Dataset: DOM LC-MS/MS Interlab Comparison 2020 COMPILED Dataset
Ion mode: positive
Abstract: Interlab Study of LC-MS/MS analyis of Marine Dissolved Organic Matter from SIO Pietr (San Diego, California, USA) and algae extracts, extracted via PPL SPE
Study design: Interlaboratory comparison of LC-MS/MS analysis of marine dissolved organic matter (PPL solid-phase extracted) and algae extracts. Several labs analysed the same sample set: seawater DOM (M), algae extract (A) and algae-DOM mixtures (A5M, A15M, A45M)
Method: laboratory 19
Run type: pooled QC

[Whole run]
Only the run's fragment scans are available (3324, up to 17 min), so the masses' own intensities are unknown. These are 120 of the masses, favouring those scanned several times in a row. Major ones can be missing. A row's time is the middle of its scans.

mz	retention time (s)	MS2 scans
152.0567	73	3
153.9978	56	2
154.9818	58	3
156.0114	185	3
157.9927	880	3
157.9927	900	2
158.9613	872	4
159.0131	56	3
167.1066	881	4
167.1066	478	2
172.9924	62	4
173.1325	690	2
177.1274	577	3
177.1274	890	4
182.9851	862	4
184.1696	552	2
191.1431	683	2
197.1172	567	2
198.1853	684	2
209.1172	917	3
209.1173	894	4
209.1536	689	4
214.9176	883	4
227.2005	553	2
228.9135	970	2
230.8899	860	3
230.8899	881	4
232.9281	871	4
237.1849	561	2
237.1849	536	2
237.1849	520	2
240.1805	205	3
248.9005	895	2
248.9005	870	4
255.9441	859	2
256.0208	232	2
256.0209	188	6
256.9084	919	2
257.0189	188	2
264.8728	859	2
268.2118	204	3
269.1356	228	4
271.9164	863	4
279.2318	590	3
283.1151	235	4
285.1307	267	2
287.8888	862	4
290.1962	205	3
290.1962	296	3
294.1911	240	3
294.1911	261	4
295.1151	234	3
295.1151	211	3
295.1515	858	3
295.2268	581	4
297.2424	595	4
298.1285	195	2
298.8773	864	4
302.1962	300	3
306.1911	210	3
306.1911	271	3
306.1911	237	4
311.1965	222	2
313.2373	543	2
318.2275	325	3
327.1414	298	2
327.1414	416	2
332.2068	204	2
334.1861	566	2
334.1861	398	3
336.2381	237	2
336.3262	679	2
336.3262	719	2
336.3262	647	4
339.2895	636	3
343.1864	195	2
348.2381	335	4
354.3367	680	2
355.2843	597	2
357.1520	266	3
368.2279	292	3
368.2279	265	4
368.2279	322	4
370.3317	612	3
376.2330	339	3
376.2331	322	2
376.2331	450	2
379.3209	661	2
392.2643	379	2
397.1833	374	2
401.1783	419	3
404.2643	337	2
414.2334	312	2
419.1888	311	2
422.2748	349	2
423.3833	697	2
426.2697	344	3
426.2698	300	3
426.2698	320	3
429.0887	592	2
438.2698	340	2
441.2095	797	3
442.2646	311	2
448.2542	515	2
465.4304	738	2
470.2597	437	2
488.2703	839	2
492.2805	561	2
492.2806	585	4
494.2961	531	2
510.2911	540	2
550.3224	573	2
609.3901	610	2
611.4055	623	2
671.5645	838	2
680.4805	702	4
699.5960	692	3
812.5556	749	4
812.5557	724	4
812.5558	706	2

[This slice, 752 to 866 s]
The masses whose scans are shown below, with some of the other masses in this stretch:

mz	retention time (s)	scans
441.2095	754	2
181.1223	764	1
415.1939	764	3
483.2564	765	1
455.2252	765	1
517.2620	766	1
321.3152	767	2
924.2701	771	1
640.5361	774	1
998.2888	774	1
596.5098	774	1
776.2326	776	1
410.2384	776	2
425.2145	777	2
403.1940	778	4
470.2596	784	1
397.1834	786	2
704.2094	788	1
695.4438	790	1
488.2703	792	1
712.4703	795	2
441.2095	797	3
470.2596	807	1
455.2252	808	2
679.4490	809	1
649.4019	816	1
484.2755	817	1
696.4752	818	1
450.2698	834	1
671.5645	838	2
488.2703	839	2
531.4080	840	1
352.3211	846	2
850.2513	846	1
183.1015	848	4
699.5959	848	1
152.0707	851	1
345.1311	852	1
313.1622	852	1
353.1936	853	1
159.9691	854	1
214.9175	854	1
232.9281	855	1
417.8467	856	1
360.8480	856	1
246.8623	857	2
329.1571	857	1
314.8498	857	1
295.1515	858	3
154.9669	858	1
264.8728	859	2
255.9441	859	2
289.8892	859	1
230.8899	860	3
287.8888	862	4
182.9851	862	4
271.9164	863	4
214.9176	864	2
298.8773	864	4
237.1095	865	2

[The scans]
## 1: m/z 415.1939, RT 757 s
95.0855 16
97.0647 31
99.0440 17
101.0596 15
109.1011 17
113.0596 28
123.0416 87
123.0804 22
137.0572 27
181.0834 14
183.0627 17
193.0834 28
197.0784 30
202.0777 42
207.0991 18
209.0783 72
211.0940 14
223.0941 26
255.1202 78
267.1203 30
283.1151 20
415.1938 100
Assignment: Ion C18H32NaO9+, likely [M+Na]+ of C18H32O9; structure open.
Annotated peaks: 95.0855 = C7H11+; 97.0647 = C6H9O+; 99.0440 = C5H7O2+; 101.0596 = C5H9O2+; 109.1011 = C8H13+; 113.0596 = C6H9O2+; 137.0572 = C6H10NaO2+; 181.0834 = C8H14NaO3+; 183.0627 = C7H12NaO4+; 193.0834 = C9H14NaO3+; 197.0784 = C8H14NaO4+; 207.0991 = C10H16NaO3+; 209.0783 = C9H14NaO4+; 211.0940 = C9H16NaO4+; 223.0941 = C10H16NaO4+ loss of C8H16O5; 255.1202 = C11H20NaO5+ loss of C7H12O4; 267.1203 = C12H20NaO5+ loss of C6H12O4; 283.1151 = C12H20NaO6+ loss of C6H12O3; 415.1938 = C18H32NaO9+ precursor

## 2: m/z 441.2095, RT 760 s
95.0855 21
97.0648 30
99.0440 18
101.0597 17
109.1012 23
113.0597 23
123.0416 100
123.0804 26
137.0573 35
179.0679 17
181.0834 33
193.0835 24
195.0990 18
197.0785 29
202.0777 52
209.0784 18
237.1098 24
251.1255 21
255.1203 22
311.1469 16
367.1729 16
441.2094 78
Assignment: Ion C20H34NaO9+, likely [M+Na]+ of C20H34O9; structure open.
Annotated peaks: 95.0855 = C7H11+; 97.0648 = C6H9O+; 99.0440 = C5H7O2+; 101.0597 = C5H9O2+; 109.1012 = C8H13+; 113.0597 = C6H9O2+; 137.0573 = C6H10NaO2+; 179.0679 = C8H12NaO3+; 181.0834 = C8H14NaO3+; 193.0835 = C9H14NaO3+; 195.0990 = C9H16NaO3+; 197.0785 = C8H14NaO4+; 209.0784 = C9H14NaO4+; 237.1098 = C11H18NaO4+; 251.1255 = C12H20NaO4+ loss of C8H14O5; 255.1203 = C11H20NaO5+ loss of C9H14O4; 311.1469 = C14H24NaO6+ loss of C6H10O3; 367.1729 = C17H28NaO7+ loss of C3H6O2; 441.2094 = C20H34NaO9+ precursor

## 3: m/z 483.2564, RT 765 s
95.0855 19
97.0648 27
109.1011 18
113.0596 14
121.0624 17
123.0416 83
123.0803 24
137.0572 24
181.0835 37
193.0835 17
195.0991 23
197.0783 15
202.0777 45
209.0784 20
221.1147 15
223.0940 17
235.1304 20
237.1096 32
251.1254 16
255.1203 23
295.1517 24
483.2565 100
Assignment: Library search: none. Ranked ion formulas (unconfirmed): C23H40NaO9+ 0.29. Fragments with one fitting formula: 113.0596 C6H9O2+, 109.1011 C8H13+, 97.0648 C6H9O+, 95.0855 C7H11+.

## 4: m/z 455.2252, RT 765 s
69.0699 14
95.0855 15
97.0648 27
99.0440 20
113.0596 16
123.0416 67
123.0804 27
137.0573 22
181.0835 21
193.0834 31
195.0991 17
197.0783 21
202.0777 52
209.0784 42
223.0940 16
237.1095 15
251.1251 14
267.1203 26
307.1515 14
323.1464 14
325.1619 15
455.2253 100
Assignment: Ion C21H36NaO9+, likely [M+Na]+ of C21H36O9; structure open.
Annotated peaks: 69.0699 = C5H9+; 95.0855 = C7H11+; 97.0648 = C6H9O+; 99.0440 = C5H7O2+; 113.0596 = C6H9O2+; 137.0573 = C6H10NaO2+; 181.0835 = C8H14NaO3+; 193.0834 = C9H14NaO3+; 195.0991 = C9H16NaO3+; 197.0783 = C8H14NaO4+; 209.0784 = C9H14NaO4+; 223.0940 = C10H16NaO4+; 237.1095 = C11H18NaO4+; 251.1251 = C12H20NaO4+; 267.1203 = C12H20NaO5+ loss of C9H16O4; 307.1515 = C15H24NaO5+ loss of C6H12O4; 323.1464 = C15H24NaO6+ loss of C6H12O3; 325.1619 = C15H26NaO6+ loss of C6H10O3; 455.2253 = C21H36NaO9+ precursor

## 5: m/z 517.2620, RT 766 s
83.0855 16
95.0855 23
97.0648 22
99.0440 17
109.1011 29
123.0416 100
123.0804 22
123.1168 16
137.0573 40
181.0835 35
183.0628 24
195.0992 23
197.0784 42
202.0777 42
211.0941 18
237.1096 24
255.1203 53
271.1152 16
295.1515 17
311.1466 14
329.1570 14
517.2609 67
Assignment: Ion formula probably C23H42NaO11+. This ion alone may not settle the call.
Annotated peaks: 83.0855 = C6H11+; 95.0855 = C7H11+; 97.0648 = C6H9O+; 99.0440 = C5H7O2+; 109.1011 = C8H13+; 137.0573 = C6H10NaO2+; 181.0835 = C8H14NaO3+; 183.0628 = C7H12NaO4+; 195.0992 = C9H16NaO3+; 197.0784 = C8H14NaO4+; 211.0941 = C9H16NaO4+; 237.1096 = C11H18NaO4+; 255.1203 = C11H20NaO5+; 271.1152 = C11H20NaO6+; 295.1515 = C14H24NaO5+; 311.1466 = C14H24NaO6+; 329.1570 = C14H26NaO7+ loss of C9H16O4; 517.2609 = C23H42NaO11+ precursor

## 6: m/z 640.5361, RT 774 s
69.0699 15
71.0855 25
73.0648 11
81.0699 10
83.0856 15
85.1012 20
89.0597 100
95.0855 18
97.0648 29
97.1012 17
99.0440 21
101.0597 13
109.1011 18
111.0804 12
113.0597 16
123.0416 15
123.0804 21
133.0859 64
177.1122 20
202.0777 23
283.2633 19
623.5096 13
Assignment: Tentatively CCCCCCCCCCCCCCCCCCOCCOCCOCCOCCOCCOCCOCCOCCO or a related isomer (C34H70O9, [M+NH4]+).
Annotated peaks: 69.0699 = C5H9+; 71.0855 = C5H11+; 73.0648 = C4H9O+; 81.0699 = C6H9+; 83.0856 = C6H11+; 85.1012 = C6H13+; 95.0855 = C7H11+; 97.0648 = C6H9O+; 97.1012 = C7H13+; 99.0440 = C5H7O2+; 101.0597 = C5H9O2+; 109.1011 = C8H13+; 111.0804 = C7H11O+; 113.0597 = C6H9O2+; 283.2633 = C18H35O2+; 623.5096 = C34H71O9+ loss of NH3
Structure candidates for C34H70O9 [M+NH4]+, most likely first: CCCCCCCCCCCCCCCCCCOCCOCCOCCOCCOCCOCCOCCOCCO 0.20; not listed 0.80

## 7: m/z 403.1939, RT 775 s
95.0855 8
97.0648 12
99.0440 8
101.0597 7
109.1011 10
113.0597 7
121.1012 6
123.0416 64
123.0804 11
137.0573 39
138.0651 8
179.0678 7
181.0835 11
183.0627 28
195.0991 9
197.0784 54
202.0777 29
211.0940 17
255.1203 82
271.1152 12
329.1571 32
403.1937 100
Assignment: Ion formula probably C17H32NaO9+.
Annotated peaks: 95.0855 = C7H11+; 97.0648 = C6H9O+; 99.0440 = C5H7O2+; 101.0597 = C5H9O2+; 109.1011 = C8H13+; 113.0597 = C6H9O2+; 137.0573 = C6H10NaO2+; 179.0678 = C8H12NaO3+; 181.0835 = C8H14NaO3+; 183.0627 = C7H12NaO4+; 195.0991 = C9H16NaO3+; 197.0784 = C8H14NaO4+; 211.0940 = C9H16NaO4+ loss of C8H16O5; 255.1203 = C11H20NaO5+ loss of C6H12O4; 271.1152 = C11H20NaO6+ loss of C6H12O3; 329.1571 = C14H26NaO7+ loss of C3H6O2; 403.1937 = C17H32NaO9+ precursor

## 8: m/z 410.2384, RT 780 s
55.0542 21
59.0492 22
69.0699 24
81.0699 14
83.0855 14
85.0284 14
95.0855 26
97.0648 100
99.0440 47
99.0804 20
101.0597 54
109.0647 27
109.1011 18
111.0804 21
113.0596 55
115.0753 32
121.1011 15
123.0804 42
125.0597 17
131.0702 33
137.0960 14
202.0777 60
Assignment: Ion C18H36NO9+, likely [M+NH4]+ of C18H32O9; structure open.
Annotated peaks: 55.0542 = C4H7+; 59.0492 = C3H7O+; 69.0699 = C5H9+; 81.0699 = C6H9+; 83.0855 = C6H11+; 85.0284 = C4H5O2+; 95.0855 = C7H11+; 97.0648 = C6H9O+; 99.0440 = C5H7O2+; 99.0804 = C6H11O+; 101.0597 = C5H9O2+; 109.0647 = C7H9O+; 109.1011 = C8H13+; 111.0804 = C7H11O+; 113.0596 = C6H9O2+; 115.0753 = C6H11O2+; 125.0597 = C7H9O2+; 131.0702 = C6H11O3+

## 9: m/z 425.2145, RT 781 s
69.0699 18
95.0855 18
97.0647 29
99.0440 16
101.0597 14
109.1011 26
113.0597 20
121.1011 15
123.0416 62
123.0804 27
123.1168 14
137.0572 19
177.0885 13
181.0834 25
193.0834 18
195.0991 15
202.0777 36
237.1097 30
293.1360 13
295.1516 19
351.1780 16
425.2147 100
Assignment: Ion formula probably C20H34NaO8+.
Annotated peaks: 69.0699 = C5H9+; 95.0855 = C7H11+; 97.0647 = C6H9O+; 99.0440 = C5H7O2+; 101.0597 = C5H9O2+; 109.1011 = C8H13+; 113.0597 = C6H9O2+; 137.0572 = C6H10NaO2+; 177.0885 = C9H14NaO2+; 181.0834 = C8H14NaO3+; 193.0834 = C9H14NaO3+; 195.0991 = C9H16NaO3+; 237.1097 = C11H18NaO4+ loss of C9H16O4; 293.1360 = C14H22NaO5+ loss of C6H12O3; 295.1516 = C14H24NaO5+ loss of C6H10O3; 351.1780 = C17H28NaO6+ loss of C3H6O2; 425.2147 = C20H34NaO8+ precursor

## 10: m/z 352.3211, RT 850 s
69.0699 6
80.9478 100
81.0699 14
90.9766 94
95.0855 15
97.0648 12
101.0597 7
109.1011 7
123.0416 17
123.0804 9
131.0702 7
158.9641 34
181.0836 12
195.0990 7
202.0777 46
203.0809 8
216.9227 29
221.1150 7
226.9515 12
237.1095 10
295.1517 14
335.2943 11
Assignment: Ion C22H42NO2+, likely [M+NH4]+ of C22H38O2; structure open. Much of the strong signal is not assigned to this ion.

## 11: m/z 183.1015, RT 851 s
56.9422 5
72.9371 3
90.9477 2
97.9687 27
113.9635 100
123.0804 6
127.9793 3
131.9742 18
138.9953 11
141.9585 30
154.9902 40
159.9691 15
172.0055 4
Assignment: Likely inorganic or metal-containing ion.

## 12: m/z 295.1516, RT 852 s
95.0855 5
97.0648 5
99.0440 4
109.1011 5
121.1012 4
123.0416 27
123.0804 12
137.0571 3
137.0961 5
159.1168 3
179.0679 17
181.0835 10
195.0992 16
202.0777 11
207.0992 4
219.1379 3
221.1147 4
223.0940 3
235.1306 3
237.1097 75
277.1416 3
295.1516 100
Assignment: Ion C14H24NaO5+, likely [M+Na]+ of C14H24O5; structure open.
Annotated peaks: 95.0855 = C7H11+; 97.0648 = C6H9O+ loss of C8H15NaO4; 99.0440 = C5H7O2+ loss of C9H17NaO3; 109.1011 = C8H13+ loss of C6H11NaO5; 137.0571 = C6H10NaO2+ loss of C8H14O3; 179.0679 = C8H12NaO3+ loss of C6H12O2; 181.0835 = C8H14NaO3+ loss of C6H10O2; 195.0992 = C9H16NaO3+ loss of C5H8O2; 207.0992 = C10H16NaO3+ loss of C4H8O2; 221.1147 = C11H18NaO3+ loss of C3H6O2; 237.1097 = C11H18NaO4+ loss of C3H6O; 295.1516 = C14H24NaO5+ precursor

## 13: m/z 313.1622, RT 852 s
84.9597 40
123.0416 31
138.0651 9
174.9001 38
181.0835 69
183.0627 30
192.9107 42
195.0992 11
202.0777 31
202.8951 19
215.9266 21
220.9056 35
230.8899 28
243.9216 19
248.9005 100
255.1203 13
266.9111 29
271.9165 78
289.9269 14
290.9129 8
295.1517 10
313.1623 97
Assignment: Ion C14H26NaO6+, likely [M+Na]+ of C14H26O6; structure open. Much of the strong signal is not assigned to this ion.

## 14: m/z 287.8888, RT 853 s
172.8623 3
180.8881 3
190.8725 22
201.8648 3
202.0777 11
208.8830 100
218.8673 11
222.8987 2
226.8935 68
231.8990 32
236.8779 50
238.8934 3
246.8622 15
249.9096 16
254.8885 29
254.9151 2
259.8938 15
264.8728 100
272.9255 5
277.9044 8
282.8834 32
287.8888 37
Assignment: Likely inorganic or metal-containing ion.

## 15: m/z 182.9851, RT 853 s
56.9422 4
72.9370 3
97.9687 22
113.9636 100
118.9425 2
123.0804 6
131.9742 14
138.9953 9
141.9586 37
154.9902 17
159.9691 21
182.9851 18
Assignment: Likely inorganic or metal-containing ion.

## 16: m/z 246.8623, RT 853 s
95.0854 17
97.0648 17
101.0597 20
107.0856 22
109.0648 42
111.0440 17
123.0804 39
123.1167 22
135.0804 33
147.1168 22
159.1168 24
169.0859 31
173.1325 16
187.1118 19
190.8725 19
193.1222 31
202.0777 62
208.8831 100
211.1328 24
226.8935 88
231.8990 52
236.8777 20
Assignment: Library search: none. No formula scored well.

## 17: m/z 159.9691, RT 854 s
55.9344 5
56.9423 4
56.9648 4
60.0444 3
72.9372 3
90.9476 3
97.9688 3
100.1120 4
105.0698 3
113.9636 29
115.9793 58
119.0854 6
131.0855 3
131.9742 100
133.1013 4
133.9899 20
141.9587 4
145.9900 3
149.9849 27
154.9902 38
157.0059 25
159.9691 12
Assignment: Likely inorganic or metal-containing ion.

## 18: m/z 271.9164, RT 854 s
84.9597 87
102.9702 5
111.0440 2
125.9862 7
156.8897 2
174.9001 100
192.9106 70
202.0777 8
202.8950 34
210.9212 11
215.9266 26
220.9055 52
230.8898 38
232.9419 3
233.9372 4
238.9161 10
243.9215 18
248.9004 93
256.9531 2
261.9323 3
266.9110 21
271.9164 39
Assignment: Likely inorganic or metal-containing ion.

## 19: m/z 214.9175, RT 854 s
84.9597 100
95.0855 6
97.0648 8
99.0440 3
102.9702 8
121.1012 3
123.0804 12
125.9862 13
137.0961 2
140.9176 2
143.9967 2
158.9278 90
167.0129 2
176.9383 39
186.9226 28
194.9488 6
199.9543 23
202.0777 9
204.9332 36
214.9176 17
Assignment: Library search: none. No formula scored well. Neutral losses: CO to 186.9226.

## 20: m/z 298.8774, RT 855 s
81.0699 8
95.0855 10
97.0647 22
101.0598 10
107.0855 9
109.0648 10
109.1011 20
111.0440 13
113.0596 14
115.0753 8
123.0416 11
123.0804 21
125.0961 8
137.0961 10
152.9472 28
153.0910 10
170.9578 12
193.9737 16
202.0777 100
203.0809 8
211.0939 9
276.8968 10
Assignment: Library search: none. No formula scored well. Fragments with one fitting formula: 97.0647 C6H9O+, 95.0855 C7H11+, 81.0699 C6H9+.

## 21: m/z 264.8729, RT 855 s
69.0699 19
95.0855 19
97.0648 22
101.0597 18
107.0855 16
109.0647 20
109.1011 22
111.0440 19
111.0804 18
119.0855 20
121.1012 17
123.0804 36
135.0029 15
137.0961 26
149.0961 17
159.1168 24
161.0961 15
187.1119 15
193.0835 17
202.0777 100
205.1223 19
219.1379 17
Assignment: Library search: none. No formula scored well.

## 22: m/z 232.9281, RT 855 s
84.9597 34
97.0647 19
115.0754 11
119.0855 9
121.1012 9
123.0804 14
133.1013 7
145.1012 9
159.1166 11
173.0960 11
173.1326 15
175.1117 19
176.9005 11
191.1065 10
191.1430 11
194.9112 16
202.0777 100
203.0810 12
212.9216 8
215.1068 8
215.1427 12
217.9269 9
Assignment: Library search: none. No formula scored well.

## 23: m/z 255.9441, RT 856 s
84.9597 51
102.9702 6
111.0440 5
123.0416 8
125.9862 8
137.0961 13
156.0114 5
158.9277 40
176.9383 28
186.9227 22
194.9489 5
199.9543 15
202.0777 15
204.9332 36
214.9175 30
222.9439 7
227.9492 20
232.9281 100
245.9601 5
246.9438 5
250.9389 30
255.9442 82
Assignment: Likely inorganic or metal-containing ion.

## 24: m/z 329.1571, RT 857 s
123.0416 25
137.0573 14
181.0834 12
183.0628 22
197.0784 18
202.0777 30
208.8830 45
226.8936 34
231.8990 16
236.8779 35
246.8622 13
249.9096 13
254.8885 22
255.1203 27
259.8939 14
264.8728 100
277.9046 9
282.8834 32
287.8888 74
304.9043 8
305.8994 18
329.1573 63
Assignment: Ion formula probably C14H26NaO7+. This scan alone may not settle the call. Much of the strong signal is not assigned to this ion.

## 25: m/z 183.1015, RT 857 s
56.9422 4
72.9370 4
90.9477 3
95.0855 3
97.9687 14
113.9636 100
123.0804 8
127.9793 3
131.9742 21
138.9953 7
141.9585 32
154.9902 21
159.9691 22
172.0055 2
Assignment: Likely inorganic or metal-containing ion.

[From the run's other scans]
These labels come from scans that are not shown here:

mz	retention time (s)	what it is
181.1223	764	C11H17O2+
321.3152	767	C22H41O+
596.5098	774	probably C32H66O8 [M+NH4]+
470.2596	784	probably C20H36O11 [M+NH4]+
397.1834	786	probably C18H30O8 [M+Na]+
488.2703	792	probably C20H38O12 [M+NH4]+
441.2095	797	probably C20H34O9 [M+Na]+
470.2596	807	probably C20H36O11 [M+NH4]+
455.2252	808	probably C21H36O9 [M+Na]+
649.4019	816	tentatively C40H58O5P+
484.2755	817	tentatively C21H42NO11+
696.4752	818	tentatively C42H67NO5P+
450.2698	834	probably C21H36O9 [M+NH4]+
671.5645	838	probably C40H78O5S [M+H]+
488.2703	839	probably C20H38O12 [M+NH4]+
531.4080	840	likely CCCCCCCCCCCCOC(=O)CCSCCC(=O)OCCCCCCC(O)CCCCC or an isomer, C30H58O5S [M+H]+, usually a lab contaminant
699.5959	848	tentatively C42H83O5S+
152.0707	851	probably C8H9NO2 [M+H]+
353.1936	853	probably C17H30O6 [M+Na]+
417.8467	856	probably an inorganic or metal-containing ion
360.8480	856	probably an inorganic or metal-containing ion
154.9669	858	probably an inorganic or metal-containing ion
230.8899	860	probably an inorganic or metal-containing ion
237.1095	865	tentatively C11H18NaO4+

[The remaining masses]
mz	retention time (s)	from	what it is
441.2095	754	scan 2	probably C20H34O9 [M+Na]+
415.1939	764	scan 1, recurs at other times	probably C18H32O9 [M+Na]+ (perhaps background, or a peak's tail)
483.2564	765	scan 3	no label
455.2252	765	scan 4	probably C21H36O9 [M+Na]+
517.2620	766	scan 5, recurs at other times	tentatively C23H42NaO11+ (perhaps background, or a peak's tail)
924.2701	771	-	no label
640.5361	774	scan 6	tentatively CCCCCCCCCCCCCCCCCCOCCOCCOCCOCCOCCOCCOCCOCCO or an isomer, C34H70O9 [M+NH4]+, usually a lab contaminant
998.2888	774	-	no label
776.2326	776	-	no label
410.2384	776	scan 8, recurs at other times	probably C18H32O9 [M+NH4]+ (perhaps background, or a peak's tail)
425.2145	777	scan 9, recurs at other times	tentatively C20H34NaO8+ (perhaps background, or a peak's tail)
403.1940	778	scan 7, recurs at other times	tentatively C17H32NaO9+ (perhaps background, or a peak's tail)
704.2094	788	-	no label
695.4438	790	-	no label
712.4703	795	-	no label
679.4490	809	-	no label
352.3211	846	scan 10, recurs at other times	probably C22H38O2 [M+NH4]+ (the spectrum may be mixed) (perhaps background, or a peak's tail)
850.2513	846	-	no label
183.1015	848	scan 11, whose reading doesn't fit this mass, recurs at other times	no label (perhaps background, or a peak's tail)
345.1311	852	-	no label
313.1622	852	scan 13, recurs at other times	probably C14H26O6 [M+Na]+ (the spectrum may be mixed) (perhaps background, or a peak's tail)
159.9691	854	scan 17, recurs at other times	probably an inorganic or metal-containing ion (perhaps background, or a peak's tail)
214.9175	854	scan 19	no label
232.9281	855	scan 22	no label
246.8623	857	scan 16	no label
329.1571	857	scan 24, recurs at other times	tentatively C14H26NaO7+ (the spectrum may be mixed) (perhaps background, or a peak's tail)
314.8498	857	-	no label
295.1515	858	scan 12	probably C14H24O5 [M+Na]+
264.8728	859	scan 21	no label
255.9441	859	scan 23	probably an inorganic or metal-containing ion
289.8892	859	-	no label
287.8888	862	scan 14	probably an inorganic or metal-containing ion
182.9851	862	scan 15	probably an inorganic or metal-containing ion
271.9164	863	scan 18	probably an inorganic or metal-containing ion
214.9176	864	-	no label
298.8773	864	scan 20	no label